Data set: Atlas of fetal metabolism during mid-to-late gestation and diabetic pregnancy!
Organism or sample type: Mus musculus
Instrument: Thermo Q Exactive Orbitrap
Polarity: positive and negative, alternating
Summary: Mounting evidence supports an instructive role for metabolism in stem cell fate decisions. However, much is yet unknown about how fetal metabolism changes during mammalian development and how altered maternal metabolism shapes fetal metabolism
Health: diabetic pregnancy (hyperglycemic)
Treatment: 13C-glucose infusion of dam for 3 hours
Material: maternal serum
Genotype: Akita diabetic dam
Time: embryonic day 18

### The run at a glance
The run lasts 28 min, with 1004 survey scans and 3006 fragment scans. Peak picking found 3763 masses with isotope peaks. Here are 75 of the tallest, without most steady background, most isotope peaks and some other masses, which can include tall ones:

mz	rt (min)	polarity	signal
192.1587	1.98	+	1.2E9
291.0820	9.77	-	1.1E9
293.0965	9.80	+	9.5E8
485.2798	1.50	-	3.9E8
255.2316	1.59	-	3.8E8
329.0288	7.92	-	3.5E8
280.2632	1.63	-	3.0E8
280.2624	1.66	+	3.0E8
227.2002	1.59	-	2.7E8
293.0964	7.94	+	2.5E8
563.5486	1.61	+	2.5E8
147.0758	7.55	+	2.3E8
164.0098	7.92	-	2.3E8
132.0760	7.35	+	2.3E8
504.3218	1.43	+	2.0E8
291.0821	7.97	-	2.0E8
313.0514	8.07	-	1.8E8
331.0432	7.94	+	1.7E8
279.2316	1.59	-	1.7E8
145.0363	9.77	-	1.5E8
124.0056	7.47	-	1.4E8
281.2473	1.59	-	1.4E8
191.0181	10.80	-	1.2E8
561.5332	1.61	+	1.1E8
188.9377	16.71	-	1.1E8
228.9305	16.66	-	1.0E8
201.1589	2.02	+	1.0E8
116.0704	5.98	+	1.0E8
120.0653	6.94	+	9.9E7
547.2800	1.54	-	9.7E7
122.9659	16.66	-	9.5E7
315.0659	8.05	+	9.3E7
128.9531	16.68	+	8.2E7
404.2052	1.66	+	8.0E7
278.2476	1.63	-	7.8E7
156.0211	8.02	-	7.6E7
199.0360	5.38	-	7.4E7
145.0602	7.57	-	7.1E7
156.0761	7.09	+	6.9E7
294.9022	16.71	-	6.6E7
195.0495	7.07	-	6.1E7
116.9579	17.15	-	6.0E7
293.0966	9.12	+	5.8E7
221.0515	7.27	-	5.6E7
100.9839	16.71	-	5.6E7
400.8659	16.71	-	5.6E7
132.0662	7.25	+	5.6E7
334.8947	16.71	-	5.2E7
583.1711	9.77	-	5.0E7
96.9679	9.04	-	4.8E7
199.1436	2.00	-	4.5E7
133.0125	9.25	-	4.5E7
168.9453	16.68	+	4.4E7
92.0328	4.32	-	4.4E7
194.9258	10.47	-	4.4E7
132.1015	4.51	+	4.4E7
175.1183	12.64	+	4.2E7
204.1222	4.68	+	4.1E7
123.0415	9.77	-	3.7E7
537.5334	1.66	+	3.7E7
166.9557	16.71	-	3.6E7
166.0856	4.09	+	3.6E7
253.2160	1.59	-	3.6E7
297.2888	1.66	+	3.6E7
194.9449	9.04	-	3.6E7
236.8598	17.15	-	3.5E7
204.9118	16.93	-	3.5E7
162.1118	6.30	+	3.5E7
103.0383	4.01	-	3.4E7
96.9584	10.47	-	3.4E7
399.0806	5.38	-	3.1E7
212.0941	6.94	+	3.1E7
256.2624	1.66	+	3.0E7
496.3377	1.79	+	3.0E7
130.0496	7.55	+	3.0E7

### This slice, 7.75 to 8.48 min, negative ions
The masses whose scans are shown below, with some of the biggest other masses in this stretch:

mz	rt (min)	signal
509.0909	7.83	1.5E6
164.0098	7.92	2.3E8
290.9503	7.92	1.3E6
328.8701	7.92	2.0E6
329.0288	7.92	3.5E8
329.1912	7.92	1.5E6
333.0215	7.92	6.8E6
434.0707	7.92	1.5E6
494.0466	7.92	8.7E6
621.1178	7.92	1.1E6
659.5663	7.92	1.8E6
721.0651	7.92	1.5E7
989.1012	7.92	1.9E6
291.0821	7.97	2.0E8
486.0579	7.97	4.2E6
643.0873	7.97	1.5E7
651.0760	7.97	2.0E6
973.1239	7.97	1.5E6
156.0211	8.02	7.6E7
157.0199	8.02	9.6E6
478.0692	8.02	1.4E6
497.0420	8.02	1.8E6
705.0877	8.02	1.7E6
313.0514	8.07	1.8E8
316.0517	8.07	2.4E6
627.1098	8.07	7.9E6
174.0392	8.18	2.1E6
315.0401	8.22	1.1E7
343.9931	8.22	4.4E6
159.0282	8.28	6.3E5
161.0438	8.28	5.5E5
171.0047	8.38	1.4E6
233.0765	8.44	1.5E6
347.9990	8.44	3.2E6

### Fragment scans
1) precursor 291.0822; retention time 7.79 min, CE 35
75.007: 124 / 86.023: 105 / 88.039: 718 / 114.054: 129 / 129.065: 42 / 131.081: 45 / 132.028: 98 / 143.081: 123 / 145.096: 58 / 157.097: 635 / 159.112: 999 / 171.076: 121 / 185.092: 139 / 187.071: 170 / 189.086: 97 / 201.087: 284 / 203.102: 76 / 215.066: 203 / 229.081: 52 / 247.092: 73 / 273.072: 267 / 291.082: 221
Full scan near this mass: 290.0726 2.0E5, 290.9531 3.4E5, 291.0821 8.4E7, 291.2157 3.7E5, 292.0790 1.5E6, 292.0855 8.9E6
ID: Precursor loses H2O to 273.072. EDTA, O=C(O)CN(CCN(CC(=O)O)CC(=O)O)CC(=O)O; C10H16N2O8, [M-H]-. No standard was run.

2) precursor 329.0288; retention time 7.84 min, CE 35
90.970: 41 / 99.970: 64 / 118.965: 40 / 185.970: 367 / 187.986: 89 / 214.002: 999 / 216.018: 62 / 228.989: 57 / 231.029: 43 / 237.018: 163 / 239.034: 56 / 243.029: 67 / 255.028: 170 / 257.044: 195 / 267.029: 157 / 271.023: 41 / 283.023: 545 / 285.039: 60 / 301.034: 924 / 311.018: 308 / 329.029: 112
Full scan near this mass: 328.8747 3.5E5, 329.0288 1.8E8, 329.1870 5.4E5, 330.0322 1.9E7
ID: Precursor loses H2O to 311.018, CO to 301.034, CH2O2 to 283.023, C2H2O3 to 255.028. Tentative composition C16H9O8-. This spectrum alone may not be enough to confirm it. Confidence 0.72.

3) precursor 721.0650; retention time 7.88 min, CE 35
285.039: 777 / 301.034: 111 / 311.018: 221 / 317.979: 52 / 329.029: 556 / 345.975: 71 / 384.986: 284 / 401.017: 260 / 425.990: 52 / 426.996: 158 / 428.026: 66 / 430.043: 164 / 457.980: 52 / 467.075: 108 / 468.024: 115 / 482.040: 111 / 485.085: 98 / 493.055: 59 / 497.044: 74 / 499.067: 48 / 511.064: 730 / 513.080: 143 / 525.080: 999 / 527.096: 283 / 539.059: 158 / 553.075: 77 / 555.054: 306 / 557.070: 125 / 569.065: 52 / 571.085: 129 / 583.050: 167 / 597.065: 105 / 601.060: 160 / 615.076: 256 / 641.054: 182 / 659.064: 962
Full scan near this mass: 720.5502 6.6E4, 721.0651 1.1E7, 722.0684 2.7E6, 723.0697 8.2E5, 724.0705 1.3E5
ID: Tentative formulas, best first: C33H21O19- 0.46; C26H26O22P- 0.33. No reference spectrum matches.

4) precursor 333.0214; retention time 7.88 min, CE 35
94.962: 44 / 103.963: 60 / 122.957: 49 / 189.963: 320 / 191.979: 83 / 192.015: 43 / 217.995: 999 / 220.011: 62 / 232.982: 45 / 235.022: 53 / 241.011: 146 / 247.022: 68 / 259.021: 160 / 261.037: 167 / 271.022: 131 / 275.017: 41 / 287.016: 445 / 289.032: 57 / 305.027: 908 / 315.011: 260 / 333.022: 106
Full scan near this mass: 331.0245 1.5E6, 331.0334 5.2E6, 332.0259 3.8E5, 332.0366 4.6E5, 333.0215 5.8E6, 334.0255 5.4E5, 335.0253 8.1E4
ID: Precursor loses H2O to 315.011, CO to 305.027, CH2O2 to 287.016, C2H2O3 to 259.021. Tentative formulas, best first: C10H9N2O11- 0.47; C11H13N2O6S2- 0.12. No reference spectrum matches.

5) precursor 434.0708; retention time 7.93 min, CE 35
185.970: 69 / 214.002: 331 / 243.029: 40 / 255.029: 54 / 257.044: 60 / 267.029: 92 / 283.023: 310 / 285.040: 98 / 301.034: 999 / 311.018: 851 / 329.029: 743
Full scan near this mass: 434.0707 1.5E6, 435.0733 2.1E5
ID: Tentative formulas, best first: C12H21NO14P- 0.11. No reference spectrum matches.

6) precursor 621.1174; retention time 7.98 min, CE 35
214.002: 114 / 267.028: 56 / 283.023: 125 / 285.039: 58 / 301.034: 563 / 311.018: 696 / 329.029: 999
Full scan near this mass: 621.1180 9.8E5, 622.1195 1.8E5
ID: Tentative formulas, best first: C24H30O17P- 0.44. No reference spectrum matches.

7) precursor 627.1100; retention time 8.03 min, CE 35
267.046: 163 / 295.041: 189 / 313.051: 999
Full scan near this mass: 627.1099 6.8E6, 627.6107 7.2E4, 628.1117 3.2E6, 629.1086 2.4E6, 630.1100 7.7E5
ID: Possibly a dimer of the ion at 313.051. Tentative formulas, best first: C26H28O16P- 0.46; C27H28ClO15- 0.19. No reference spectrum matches.

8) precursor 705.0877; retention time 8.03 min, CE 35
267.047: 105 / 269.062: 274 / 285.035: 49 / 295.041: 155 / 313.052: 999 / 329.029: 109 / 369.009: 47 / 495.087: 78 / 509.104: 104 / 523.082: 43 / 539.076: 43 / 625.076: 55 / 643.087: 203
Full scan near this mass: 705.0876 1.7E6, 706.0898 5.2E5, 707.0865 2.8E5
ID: Tentative formulas, best first: C23H30O23P- 0.41; C37H21O15- 0.32. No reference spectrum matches.

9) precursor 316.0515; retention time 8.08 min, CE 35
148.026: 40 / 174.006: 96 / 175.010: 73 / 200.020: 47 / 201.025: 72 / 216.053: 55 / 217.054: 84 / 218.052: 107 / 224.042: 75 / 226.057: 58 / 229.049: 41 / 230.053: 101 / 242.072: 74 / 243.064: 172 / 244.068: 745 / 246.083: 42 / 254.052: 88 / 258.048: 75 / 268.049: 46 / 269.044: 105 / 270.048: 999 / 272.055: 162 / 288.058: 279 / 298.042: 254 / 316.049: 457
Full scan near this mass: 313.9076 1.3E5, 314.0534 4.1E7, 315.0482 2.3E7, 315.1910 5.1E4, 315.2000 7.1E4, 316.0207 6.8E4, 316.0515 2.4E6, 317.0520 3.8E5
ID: Precursor loses H2O to 298.042, CO to 288.058, CH2O2 to 270.048, C3H2O3 to 230.053. Tentative formulas, best first: C7H15N3O9P- 0.12. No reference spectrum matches.

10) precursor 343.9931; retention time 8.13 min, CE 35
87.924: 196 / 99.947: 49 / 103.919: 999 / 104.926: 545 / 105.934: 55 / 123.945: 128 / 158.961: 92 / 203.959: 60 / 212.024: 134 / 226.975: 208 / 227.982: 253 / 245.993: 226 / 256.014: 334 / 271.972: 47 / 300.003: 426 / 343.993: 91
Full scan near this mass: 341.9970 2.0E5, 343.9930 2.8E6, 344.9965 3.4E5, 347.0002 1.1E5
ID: Likely inorganic or metal-containing ion. Confidence 0.80.

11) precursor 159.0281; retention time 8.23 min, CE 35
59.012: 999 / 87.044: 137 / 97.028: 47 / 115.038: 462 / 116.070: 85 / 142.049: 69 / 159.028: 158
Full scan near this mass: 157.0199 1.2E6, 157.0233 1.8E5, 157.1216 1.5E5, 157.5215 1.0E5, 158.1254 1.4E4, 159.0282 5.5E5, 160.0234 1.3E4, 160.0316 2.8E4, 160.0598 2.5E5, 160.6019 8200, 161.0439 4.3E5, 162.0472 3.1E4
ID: Precursor loses CO2 to 115.038. Composition C6H7O5-; not identified further. Much of the strong signal is not assigned to this ion.

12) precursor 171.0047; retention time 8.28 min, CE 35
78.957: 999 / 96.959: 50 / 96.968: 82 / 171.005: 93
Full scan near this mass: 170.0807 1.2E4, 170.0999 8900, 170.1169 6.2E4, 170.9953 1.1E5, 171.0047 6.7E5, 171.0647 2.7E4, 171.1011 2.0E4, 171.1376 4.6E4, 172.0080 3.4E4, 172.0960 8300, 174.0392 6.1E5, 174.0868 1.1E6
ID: Ion C3H8O6P-, likely [M-H]- of C3H9O6P; structure open. Much of the strong signal is not assigned to this ion.

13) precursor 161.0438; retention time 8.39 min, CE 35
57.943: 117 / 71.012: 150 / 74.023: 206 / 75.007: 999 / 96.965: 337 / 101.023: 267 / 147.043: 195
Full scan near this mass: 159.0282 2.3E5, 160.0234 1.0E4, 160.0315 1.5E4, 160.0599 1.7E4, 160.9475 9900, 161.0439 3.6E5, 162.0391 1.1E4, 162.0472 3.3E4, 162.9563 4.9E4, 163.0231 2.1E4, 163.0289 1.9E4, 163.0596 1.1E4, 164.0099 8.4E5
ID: Precursor loses C2H4O2 to 101.023. Tentative composition C6H9O5-. Much of the strong signal is not assigned to this ion.

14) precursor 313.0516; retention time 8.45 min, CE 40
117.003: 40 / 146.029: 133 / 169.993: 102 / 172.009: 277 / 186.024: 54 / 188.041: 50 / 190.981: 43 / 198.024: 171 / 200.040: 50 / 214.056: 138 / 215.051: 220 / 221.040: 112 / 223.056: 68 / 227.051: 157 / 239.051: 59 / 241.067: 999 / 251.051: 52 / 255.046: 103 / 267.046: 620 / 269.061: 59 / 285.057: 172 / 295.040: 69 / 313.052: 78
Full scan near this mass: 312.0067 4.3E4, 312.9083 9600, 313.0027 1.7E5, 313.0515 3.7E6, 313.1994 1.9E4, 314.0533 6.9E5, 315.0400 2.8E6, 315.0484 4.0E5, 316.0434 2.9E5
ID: Precursor loses CO to 285.057, CH2O2 to 267.046, C3H2O3 to 227.051. Tentative formulas, best first: C8H13N2O11- 0.84. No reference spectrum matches.

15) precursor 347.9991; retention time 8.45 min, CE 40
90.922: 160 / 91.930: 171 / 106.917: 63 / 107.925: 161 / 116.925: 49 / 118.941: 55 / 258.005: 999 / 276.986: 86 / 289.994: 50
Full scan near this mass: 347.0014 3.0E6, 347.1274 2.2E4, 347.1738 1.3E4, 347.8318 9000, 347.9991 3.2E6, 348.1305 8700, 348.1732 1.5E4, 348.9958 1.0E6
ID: Likely inorganic or metal-containing ion. Confidence 0.80.

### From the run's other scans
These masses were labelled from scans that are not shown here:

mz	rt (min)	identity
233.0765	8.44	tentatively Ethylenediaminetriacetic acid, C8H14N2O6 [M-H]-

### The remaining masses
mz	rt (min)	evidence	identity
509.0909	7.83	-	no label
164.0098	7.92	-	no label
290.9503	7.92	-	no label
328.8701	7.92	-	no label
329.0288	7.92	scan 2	tentatively C16H9O8-
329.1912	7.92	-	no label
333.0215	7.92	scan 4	no label
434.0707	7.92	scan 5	no label
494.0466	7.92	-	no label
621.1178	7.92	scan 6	no label
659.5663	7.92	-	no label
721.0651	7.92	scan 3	no label
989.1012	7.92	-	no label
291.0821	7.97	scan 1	likely EDTA, C10H16N2O8 [M-H]-, usually a lab contaminant
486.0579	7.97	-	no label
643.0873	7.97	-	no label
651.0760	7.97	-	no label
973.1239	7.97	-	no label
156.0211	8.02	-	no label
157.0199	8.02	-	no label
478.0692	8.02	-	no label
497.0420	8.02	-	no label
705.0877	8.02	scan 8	no label
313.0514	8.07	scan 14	no label
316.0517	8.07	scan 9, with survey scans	probably an isotope peak of 313.0514
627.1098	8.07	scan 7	no label
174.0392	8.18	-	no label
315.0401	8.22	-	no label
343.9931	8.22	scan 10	probably an inorganic or metal-containing ion
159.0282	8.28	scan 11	probably C6H7O5- (the spectrum may be mixed)
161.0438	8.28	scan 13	tentatively C6H9O5- (the spectrum may be mixed)
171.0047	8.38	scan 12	probably C3H9O6P [M-H]- (the spectrum may be mixed)
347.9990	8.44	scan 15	probably an inorganic or metal-containing ion